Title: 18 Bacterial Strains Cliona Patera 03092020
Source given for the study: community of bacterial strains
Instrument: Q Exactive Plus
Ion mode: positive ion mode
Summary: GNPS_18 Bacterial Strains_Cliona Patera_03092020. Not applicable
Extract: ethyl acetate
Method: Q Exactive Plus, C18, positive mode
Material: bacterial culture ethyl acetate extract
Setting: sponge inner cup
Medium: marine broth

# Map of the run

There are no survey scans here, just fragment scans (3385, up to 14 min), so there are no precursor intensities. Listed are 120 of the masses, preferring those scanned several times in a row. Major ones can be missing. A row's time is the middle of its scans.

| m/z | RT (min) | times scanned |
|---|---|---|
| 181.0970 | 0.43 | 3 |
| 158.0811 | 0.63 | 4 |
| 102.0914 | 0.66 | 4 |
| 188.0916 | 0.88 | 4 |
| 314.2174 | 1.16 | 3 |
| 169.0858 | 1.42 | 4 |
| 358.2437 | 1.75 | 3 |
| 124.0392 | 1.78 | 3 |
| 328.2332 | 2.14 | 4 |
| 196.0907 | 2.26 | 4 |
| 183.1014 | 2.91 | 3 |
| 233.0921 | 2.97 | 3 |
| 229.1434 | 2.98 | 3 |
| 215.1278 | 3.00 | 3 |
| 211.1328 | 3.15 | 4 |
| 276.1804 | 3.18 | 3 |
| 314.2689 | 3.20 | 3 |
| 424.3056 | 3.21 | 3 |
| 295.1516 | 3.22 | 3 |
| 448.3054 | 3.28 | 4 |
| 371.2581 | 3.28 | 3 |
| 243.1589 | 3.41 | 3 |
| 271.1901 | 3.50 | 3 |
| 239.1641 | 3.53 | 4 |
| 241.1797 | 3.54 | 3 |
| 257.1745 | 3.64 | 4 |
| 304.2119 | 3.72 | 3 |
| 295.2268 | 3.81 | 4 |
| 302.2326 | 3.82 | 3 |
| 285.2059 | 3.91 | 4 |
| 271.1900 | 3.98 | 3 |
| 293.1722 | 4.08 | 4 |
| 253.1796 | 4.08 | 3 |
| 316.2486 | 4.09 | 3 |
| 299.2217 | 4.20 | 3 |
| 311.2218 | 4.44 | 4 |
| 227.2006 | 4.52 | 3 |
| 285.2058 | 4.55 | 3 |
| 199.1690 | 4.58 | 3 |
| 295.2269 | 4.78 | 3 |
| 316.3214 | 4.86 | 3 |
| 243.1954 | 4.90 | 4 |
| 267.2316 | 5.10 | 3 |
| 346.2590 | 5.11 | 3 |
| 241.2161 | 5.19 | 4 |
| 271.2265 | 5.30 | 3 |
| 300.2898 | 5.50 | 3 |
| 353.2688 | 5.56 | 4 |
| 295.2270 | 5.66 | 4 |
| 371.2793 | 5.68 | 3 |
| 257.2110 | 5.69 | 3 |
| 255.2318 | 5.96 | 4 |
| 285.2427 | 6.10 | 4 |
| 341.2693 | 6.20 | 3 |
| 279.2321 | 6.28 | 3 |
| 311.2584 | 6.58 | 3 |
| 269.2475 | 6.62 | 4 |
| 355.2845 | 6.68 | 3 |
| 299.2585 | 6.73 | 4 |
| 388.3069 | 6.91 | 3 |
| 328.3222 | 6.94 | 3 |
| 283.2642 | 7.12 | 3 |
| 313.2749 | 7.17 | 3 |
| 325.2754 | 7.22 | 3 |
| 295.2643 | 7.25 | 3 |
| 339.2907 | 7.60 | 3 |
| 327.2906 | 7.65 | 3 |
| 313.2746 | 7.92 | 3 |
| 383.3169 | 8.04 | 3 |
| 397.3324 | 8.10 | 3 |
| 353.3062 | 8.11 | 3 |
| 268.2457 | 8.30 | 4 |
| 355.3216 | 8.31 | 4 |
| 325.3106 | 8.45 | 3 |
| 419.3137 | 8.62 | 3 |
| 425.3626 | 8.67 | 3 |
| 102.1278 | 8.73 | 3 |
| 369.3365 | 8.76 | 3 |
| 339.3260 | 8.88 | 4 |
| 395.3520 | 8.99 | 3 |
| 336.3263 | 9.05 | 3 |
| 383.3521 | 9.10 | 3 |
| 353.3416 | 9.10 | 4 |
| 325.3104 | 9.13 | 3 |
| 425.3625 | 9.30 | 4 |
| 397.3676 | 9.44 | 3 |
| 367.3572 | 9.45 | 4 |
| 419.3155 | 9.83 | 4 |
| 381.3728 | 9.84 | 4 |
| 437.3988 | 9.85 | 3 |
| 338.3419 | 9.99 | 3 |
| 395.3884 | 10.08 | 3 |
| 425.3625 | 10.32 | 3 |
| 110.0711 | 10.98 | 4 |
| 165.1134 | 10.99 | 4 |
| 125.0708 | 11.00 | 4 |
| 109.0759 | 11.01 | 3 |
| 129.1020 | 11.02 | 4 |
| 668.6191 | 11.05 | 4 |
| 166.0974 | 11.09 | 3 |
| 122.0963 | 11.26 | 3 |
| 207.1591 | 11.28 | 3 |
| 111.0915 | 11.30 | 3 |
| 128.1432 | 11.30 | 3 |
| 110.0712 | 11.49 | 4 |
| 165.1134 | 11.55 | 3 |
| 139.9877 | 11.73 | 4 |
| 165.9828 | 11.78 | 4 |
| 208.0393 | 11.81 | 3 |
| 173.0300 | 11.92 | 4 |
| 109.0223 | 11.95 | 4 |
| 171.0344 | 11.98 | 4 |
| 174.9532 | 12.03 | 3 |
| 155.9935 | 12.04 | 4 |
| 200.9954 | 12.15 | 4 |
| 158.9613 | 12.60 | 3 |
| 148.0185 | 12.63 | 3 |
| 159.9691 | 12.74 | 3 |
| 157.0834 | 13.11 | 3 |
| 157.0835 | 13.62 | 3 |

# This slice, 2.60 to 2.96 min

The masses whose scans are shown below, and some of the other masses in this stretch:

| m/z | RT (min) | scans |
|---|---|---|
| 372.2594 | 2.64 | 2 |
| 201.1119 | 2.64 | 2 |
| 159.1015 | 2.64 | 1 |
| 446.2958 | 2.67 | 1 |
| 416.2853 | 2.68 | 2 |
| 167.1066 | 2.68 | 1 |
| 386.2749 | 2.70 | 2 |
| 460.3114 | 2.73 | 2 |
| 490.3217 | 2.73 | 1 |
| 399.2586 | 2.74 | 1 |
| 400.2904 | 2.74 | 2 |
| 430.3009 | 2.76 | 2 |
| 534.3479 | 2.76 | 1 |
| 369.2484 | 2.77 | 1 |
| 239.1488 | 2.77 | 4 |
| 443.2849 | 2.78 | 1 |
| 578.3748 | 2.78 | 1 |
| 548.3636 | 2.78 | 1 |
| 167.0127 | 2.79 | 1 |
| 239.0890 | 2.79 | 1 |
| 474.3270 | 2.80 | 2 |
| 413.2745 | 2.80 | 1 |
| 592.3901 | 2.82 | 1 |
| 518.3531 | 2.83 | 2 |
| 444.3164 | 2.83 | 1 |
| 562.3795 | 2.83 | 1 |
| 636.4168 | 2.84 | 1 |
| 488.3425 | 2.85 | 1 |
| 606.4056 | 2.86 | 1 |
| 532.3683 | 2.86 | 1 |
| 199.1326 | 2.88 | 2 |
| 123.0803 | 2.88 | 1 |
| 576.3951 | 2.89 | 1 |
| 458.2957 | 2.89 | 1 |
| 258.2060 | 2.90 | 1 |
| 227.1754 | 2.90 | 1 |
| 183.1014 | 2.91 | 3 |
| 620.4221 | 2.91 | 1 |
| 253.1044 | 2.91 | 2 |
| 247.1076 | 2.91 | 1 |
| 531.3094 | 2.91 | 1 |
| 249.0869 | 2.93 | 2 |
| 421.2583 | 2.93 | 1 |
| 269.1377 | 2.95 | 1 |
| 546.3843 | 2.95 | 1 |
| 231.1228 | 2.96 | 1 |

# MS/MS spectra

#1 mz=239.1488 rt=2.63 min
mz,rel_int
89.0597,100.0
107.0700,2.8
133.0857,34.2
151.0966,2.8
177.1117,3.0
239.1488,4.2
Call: Ion formula C10H23O6+; adduct and structure open. (p = 1.00). Likely class: Organooxygen compounds. Possibly formed in the source.
Assigned peaks: 89.0597 C4H9O2+ | 133.0857 C6H13O3+ | 239.1488 precursor

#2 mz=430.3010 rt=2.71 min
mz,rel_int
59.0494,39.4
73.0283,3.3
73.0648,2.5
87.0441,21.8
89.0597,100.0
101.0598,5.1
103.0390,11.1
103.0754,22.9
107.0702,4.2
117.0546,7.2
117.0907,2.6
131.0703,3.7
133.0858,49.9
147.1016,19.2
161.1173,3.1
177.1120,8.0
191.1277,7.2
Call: Ion C19H44NO9+, likely [M+NH4]+ of C19H40O9; structure open. (p = 0.99). Likely class: Organooxygen compounds.
Assigned peaks: 59.0494 C3H7O+ | 87.0441 C4H7O2+ | 89.0597 C4H9O2+ | 101.0598 C5H9O2+ | 103.0390 C4H7O3+ | 103.0754 C5H11O2+ | 107.0702 C4H11O3+ | 117.0546 C5H9O3+ | 133.0858 C6H13O3+ | 147.1016 C7H15O3+ | 177.1120 C8H17O4+ | 191.1277 C9H19O4+

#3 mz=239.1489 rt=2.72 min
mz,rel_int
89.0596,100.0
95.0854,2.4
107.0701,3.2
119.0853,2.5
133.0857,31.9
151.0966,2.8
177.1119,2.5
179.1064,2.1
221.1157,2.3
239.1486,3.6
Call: [M+H]+ of C10H22O6, probably pentaethylene glycol, OCCOCCOCCOCCOCCO. (p = 0.88).
Chance of each structure for C10H22O6 [M+H]+: pentaethylene glycol, OCCOCCOCCOCCOCCO (88%) | none of these (12%)
Assigned peaks: 89.0596 C4H9O2+ from *CCOCCO | 133.0857 C6H13O3+ from *CCOCCOCCO | 239.1486 precursor

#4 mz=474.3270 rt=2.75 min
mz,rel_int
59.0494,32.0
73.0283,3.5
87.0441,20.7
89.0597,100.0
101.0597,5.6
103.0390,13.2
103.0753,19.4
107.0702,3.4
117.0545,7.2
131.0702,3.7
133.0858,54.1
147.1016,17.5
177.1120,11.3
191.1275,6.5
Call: Ion C21H48NO10+, likely [M+NH4]+ of C21H44O10; structure open. (p = 0.98).
Chance of each structure for C21H44O10 [M+NH4]+: CCOCCOCCOCCOCCOCCOCCOCCOCCOCCOC (12%) | none of these (88%)
Assigned peaks: 59.0494 C3H7O+ | 87.0441 C4H7O2+ | 89.0597 C4H9O2+ | 101.0597 C5H9O2+ | 103.0390 C4H7O3+ | 103.0753 C5H11O2+ | 117.0545 C5H9O3+ | 133.0858 C6H13O3+ | 147.1016 C7H15O3+ | 177.1120 C8H17O4+ | 191.1275 C9H19O4+

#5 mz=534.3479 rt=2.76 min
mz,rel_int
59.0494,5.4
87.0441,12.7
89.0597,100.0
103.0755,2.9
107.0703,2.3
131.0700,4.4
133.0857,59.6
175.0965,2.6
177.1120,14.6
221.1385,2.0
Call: Ion C23H52NO12+, likely [M+NH4]+ of C23H48O12; structure open. (p = 0.99).
Assigned peaks: 59.0494 C3H7O+ | 87.0441 C4H7O2+ | 89.0597 C4H9O2+ | 131.0700 C6H11O3+ | 133.0857 C6H13O3+ | 177.1120 C8H17O4+

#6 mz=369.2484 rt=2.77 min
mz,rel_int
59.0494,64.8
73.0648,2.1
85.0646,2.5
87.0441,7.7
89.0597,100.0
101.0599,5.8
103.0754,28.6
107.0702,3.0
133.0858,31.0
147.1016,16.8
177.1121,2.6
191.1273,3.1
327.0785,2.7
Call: Ion C17H37O8+, likely [M+H]+ of C17H36O8; structure open. (p = 0.98). Likely class: Organooxygen compounds.
Assigned peaks: 59.0494 C3H7O+ | 87.0441 C4H7O2+ | 89.0597 C4H9O2+ | 101.0599 C5H9O2+ | 103.0754 C5H11O2+ | 133.0858 C6H13O3+ | 147.1016 C7H15O3+

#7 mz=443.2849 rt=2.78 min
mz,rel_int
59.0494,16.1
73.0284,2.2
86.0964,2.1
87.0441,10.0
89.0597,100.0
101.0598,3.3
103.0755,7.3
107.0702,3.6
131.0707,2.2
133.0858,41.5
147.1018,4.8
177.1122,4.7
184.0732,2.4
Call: Ion C20H43O10+, likely [M+H]+ of C20H42O10; structure open. (p = 0.94).
Assigned peaks: 59.0494 C3H7O+ | 87.0441 C4H7O2+ | 89.0597 C4H9O2+ | 103.0755 C5H11O2+ | 133.0858 C6H13O3+ | 147.1018 C7H15O3+ | 177.1122 C8H17O4+

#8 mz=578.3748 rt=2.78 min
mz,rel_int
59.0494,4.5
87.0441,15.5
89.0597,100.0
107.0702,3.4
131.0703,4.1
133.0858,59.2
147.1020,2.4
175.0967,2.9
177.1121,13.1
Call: Ion C25H56NO13+, likely [M+NH4]+ of C25H52O13; structure open. (p = 0.99). Likely class: Organooxygen compounds.
Assigned peaks: 59.0494 C3H7O+ | 87.0441 C4H7O2+ | 89.0597 C4H9O2+ | 131.0703 C6H11O3+ | 133.0858 C6H13O3+ | 177.1121 C8H17O4+

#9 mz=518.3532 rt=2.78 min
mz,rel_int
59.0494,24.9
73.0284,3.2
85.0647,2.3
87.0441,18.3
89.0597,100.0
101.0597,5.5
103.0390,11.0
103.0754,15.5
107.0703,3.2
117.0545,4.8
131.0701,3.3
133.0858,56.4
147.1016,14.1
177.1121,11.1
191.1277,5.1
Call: Ion C23H52NO11+, likely [M+NH4]+ of C23H48O11; structure open. (p = 0.96). Likely class: Organooxygen compounds.
Assigned peaks: 59.0494 C3H7O+ | 87.0441 C4H7O2+ | 89.0597 C4H9O2+ | 101.0597 C5H9O2+ | 103.0390 C4H7O3+ | 103.0754 C5H11O2+ | 117.0545 C5H9O3+ | 133.0858 C6H13O3+ | 147.1016 C7H15O3+ | 177.1121 C8H17O4+ | 191.1277 C9H19O4+

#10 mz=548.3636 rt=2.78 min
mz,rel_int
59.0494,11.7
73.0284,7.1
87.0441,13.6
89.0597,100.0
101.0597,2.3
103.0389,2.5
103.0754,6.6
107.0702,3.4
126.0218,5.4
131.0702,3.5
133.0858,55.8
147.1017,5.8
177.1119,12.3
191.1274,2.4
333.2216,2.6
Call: Ion C24H54NO12+, likely [M+NH4]+ of C24H50O12; structure open. (p = 0.92). Likely class: Organooxygen compounds.
Chance of each structure for C24H50O12 [M+NH4]+: CCOCCOCCOCCOCCOCCOCCOCCOCCOCCOCCOCCO (in silico) (13%) | none of these (87%)
Assigned peaks: 59.0494 C3H7O+ | 73.0284 C3H5O2+ | 87.0441 C4H7O2+ | 89.0597 C4H9O2+ | 103.0754 C5H11O2+ | 133.0858 C6H13O3+ | 147.1017 C7H15O3+ | 177.1119 C8H17O4+

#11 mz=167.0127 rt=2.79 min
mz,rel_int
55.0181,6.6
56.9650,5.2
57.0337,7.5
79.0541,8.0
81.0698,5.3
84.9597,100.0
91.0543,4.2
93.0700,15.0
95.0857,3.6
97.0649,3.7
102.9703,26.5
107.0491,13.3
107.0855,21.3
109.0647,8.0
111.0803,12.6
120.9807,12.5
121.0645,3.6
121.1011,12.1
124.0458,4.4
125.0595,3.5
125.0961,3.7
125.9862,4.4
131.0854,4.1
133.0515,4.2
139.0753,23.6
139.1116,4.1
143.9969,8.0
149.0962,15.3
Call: Probably not a sample metabolite as such: calcium adduct ion, CaC5H7N2O2+. (p = 0.54)

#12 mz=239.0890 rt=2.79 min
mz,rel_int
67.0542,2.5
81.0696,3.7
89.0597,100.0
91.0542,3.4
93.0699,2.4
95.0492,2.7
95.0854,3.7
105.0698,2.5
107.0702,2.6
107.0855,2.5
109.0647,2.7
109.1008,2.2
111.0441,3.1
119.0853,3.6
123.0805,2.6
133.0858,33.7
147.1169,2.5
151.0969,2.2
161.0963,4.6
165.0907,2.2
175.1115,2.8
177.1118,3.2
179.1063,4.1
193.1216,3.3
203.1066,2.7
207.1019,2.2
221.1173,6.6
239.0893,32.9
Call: Ion C10H16NaO5+, likely [M+Na]+ of C10H16O5; structure open. (p = 0.90).
Assigned peaks: 89.0597 C4H9O2+ | 133.0858 C6H13O3+ | 239.0893 precursor

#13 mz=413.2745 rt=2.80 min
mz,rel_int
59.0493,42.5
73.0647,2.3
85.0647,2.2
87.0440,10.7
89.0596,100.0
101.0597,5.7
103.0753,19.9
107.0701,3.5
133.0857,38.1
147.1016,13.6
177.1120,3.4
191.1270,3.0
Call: Elutes with scan 2, and together they fit one molecule, C19H40O9, as [M+NH4]+ there and [M+H]+ here. The ion is then C19H41O9+.
Assigned peaks: 59.0493 C3H7O+ | 87.0440 C4H7O2+ | 89.0596 C4H9O2+ | 101.0597 C5H9O2+ | 103.0753 C5H11O2+ | 133.0857 C6H13O3+ | 147.1016 C7H15O3+

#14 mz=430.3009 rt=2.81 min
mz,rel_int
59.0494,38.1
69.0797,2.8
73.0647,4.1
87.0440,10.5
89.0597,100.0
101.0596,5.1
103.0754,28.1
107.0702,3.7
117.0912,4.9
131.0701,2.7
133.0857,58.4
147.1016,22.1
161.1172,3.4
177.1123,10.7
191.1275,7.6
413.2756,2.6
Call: Ion C19H44NO9+, likely [M+NH4]+ of C19H40O9; structure open. (p = 0.99). Likely class: Organooxygen compounds.
Assigned peaks: 59.0494 C3H7O+ | 73.0647 C4H9O+ | 87.0440 C4H7O2+ | 89.0597 C4H9O2+ | 101.0596 C5H9O2+ | 103.0754 C5H11O2+ | 117.0912 C6H13O2+ | 133.0857 C6H13O3+ | 147.1016 C7H15O3+ | 177.1123 C8H17O4+ | 191.1275 C9H19O4+

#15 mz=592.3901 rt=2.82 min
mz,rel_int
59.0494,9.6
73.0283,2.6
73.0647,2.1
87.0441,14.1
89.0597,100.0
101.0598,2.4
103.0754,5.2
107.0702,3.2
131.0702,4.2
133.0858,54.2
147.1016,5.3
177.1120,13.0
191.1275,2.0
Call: Ion C26H58NO13+, likely [M+NH4]+ of C26H54O13; structure open. (p = 0.80).
Chance of each structure for C26H54O13 [M+NH4]+: CCOCCOCCOCCOCCOCCOCCOCCOCCOCCOCCOCCOCCO (16%) | OCCOCCOCCOCCOCCOCCCCOCCOCCOCCOCCOCCOCCO (9%) | none of these (75%)
Assigned peaks: 59.0494 C3H7O+ | 87.0441 C4H7O2+ | 89.0597 C4H9O2+ | 103.0754 C5H11O2+ | 131.0702 C6H11O3+ | 133.0858 C6H13O3+ | 147.1016 C7H15O3+ | 177.1120 C8H17O4+

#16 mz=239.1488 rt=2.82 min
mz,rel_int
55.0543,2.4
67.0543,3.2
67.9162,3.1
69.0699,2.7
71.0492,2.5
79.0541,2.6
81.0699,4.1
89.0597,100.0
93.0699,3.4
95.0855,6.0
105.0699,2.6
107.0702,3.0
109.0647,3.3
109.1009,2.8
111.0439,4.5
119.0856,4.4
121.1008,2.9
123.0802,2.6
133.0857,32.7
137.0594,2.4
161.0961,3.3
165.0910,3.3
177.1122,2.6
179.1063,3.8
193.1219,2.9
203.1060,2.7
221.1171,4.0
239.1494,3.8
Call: [M+H]+ of C10H22O6, probably pentaethylene glycol, OCCOCCOCCOCCOCCO. (p = 0.84).
Chance of each structure for C10H22O6 [M+H]+: pentaethylene glycol, OCCOCCOCCOCCOCCO (84%) | none of these (16%)
Assigned peaks: 81.0699 C6H9+ | 89.0597 C4H9O2+ from *CCOCCO | 95.0855 C7H11+ | 111.0439 C6H7O2+ | 119.0856 C9H11+ | 133.0857 C6H13O3+ from *CCOCCOCCO | 239.1494 precursor

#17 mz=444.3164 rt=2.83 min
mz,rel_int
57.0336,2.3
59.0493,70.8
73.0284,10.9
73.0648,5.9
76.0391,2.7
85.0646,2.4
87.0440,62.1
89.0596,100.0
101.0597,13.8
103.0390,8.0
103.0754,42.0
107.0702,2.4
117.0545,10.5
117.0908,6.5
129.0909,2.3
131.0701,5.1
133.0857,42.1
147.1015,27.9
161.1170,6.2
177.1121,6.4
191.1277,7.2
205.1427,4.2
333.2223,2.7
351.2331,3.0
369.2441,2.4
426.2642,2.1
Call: Ion C20H46NO9+, likely [M+NH4]+ of C20H42O9; structure open. (p = 0.96).
Assigned peaks: 59.0493 C3H7O+ | 73.0284 C3H5O2+ | 73.0648 C4H9O+ | 87.0440 C4H7O2+ | 89.0596 C4H9O2+ | 101.0597 C5H9O2+ | 103.0390 C4H7O3+ | 103.0754 C5H11O2+ | 117.0545 C5H9O3+ | 117.0908 C6H13O2+ | 131.0701 C6H11O3+ | 133.0857 C6H13O3+ | 147.1015 C7H15O3+ | 161.1170 C8H17O3+ | 177.1121 C8H17O4+ | 191.1277 C9H19O4+ | 205.1427 C10H21O4+

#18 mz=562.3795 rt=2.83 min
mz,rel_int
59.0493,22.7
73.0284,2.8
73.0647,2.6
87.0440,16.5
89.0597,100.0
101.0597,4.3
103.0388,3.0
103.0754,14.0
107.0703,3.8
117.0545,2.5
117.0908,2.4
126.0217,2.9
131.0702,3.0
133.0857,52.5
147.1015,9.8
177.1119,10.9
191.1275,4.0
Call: Ion C25H56NO12+, likely [M+NH4]+ of C25H52O12; structure open. (p = 0.98).
Chance of each structure for C25H52O12 [M+NH4]+: CC(C)OCCOCCOCCOCCOCCOCCOCCOCCOCCOCCOCCO (6%) | CCOCCOCCOCCOCCOCCOCCOCCOCCOCCOCCOCCOC (5%) | CC(COCCOCCOCCOCCOCCO)OCC(C)OCC(C)OCCOCCOCCO (in silico) (4%) | none of these (85%)
Assigned peaks: 59.0493 C3H7O+ | 87.0440 C4H7O2+ | 89.0597 C4H9O2+ | 101.0597 C5H9O2+ | 103.0754 C5H11O2+ | 133.0857 C6H13O3+ | 147.1015 C7H15O3+ | 177.1119 C8H17O4+ | 191.1275 C9H19O4+

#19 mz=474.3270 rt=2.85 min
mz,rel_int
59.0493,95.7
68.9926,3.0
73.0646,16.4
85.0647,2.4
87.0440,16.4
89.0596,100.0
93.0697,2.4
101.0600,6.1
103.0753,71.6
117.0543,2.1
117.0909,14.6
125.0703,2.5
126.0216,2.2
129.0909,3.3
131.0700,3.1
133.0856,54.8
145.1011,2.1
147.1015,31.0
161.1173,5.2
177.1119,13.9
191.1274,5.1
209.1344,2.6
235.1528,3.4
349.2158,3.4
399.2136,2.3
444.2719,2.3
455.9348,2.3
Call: Ion C21H48NO10+, likely [M+NH4]+ of C21H44O10; structure open. (p = 0.96). Likely class: Organooxygen compounds.
Chance of each structure for C21H44O10 [M+NH4]+: CCOCCOCCOCCOCCOCCOCCOCCOCCOCCOC (12%) | none of these (88%)
Assigned peaks: 59.0493 C3H7O+ | 73.0646 C4H9O+ | 87.0440 C4H7O2+ | 89.0596 C4H9O2+ | 101.0600 C5H9O2+ | 103.0753 C5H11O2+ | 117.0909 C6H13O2+ | 133.0856 C6H13O3+ | 147.1015 C7H15O3+ | 161.1173 C8H17O3+ | 177.1119 C8H17O4+ | 191.1274 C9H19O4+

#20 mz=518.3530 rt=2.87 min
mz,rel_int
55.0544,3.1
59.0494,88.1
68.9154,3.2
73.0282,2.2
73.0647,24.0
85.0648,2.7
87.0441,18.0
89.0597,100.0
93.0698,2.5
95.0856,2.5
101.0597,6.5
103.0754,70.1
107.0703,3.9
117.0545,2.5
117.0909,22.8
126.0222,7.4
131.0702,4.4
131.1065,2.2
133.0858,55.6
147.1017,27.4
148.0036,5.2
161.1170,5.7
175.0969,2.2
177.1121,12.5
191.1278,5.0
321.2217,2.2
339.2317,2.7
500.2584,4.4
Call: Ion C23H52NO11+, likely [M+NH4]+ of C23H48O11; structure open. (p = 0.92).
Assigned peaks: 59.0494 C3H7O+ | 73.0647 C4H9O+ | 87.0441 C4H7O2+ | 89.0597 C4H9O2+ | 101.0597 C5H9O2+ | 103.0754 C5H11O2+ | 117.0909 C6H13O2+ | 131.0702 C6H11O3+ | 133.0858 C6H13O3+ | 147.1017 C7H15O3+ | 161.1170 C8H17O3+ | 177.1121 C8H17O4+ | 191.1278 C9H19O4+

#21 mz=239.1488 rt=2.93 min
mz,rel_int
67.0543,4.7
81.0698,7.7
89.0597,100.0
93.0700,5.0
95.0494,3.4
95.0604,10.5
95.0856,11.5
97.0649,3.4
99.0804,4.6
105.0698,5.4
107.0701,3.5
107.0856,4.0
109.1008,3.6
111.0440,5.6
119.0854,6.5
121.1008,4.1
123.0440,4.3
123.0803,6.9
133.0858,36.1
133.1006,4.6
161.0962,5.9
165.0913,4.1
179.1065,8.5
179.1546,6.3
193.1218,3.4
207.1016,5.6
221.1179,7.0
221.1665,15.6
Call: [M+H]+ of C10H22O6; a weak lead is pentaethylene glycol, OCCOCCOCCOCCOCCO or something close to it. (p = 0.58).
Chance of each structure for C10H22O6 [M+H]+: pentaethylene glycol, OCCOCCOCCOCCOCCO (43%) | 4-[2-[2-(2-hydroxyethoxy)ethoxy]ethoxy]butane-1,3-diol, OCCOCCOCCOCC(O)CCO (4%) | COCC(O)COCCOCCOCCO (3%) | none of these (50%)
Assigned peaks: 67.0543 C5H7+ | 81.0698 C6H9+ | 89.0597 C4H9O2+ | 93.0700 C7H9+ | 95.0856 C7H11+ | 99.0804 C6H11O+ | 105.0698 C8H9+ | 111.0440 C6H7O2+ | 119.0854 C9H11+ | 123.0440 C7H7O2+ | 123.0803 C8H11O+ | 133.0858 C6H13O3+

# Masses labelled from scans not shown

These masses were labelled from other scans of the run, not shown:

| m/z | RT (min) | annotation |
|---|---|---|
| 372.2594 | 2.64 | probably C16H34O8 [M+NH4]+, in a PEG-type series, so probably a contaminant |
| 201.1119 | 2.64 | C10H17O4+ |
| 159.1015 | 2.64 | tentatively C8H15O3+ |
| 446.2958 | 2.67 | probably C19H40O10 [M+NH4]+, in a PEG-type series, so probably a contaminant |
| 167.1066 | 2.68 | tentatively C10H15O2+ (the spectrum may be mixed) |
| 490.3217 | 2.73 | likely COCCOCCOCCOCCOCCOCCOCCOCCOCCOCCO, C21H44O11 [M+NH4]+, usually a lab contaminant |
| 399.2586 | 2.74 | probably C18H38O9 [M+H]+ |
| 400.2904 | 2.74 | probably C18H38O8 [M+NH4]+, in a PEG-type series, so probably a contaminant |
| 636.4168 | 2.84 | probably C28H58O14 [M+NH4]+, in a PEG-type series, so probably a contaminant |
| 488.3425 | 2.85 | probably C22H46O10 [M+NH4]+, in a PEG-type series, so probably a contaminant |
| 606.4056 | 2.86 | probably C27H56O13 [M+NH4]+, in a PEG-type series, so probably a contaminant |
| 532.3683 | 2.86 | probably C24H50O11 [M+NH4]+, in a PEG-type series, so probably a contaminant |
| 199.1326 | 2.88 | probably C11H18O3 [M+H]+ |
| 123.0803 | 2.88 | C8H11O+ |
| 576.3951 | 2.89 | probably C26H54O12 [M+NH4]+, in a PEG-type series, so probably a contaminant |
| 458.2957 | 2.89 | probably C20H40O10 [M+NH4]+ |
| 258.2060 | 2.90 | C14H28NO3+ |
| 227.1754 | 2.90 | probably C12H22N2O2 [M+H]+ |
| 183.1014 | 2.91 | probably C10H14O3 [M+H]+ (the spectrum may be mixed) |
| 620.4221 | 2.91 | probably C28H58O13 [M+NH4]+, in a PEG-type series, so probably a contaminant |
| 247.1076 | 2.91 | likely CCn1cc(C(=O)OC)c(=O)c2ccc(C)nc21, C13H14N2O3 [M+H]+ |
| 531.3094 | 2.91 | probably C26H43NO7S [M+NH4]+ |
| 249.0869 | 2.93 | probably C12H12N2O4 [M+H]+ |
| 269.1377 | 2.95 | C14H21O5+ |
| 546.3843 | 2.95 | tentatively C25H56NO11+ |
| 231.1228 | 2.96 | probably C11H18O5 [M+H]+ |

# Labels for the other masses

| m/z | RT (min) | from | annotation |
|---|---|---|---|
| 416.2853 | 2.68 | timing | probably [M+NH4]+ of the molecule that gives 399.2586 (C18H38O9) |
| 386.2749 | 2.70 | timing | probably [M+NH4]+ of the molecule that gives 369.2484 (C17H36O8) |
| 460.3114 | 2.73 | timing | probably [M+NH4]+ of the molecule that gives 443.2849 (C20H42O10) |
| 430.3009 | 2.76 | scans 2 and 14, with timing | probably [M+NH4]+ of the molecule that gives 413.2745 (C19H40O9) |
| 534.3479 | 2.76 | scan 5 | probably C23H48O12 [M+NH4]+, in a PEG-type series, so probably a contaminant |
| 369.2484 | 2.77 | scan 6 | probably C17H36O8 [M+H]+ |
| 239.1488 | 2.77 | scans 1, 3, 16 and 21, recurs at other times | likely pentaethylene glycol, C10H22O6 [M+H]+, usually a lab contaminant (perhaps background, or a peak's tail) |
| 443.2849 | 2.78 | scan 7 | probably C20H42O10 [M+H]+ |
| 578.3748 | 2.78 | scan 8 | probably C25H52O13 [M+NH4]+, in a PEG-type series, so probably a contaminant |
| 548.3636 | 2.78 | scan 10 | probably C24H50O12 [M+NH4]+, in a PEG-type series, so probably a contaminant |
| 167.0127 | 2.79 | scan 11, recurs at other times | probably a calcium adduct ion (perhaps background, or a peak's tail) |
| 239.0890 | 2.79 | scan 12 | probably C10H16O5 [M+Na]+ |
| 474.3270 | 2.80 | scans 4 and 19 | probably C21H44O10 [M+NH4]+, in a PEG-type series, so probably a contaminant |
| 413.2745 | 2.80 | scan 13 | probably C19H40O9 [M+H]+ |
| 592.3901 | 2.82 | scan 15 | probably C26H54O13 [M+NH4]+, in a PEG-type series, so probably a contaminant |
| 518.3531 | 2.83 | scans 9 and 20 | probably C23H48O11 [M+NH4]+, in a PEG-type series, so probably a contaminant |
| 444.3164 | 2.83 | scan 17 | probably C20H42O9 [M+NH4]+, in a PEG-type series, so probably a contaminant |
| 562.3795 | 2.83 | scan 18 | probably C25H52O12 [M+NH4]+, in a PEG-type series, so probably a contaminant |
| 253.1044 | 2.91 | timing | probably [M+Na]+ of the molecule that gives 231.1228 (C11H18O5) |
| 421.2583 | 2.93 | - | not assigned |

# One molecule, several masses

- At 2.74 min, 2 masses probably come from one molecule, C18H38O9: 399.2586 [M+H]+ and 416.2853 [M+NH4]+.
- At 2.77 min, 2 masses probably come from one molecule, C17H36O8: 369.2484 [M+H]+ and 386.2749 [M+NH4]+.
- At 2.78 min, 2 masses probably come from one molecule, C20H42O10: 443.2849 [M+H]+ and 460.3114 [M+NH4]+.
- At 2.80 min, 2 masses probably come from one molecule, C19H40O9: 413.2745 [M+H]+ and 430.3009 [M+NH4]+.
- At 2.96 min, 2 masses probably come from one molecule, C11H18O5: 231.1228 [M+H]+ and 253.1044 [M+Na]+.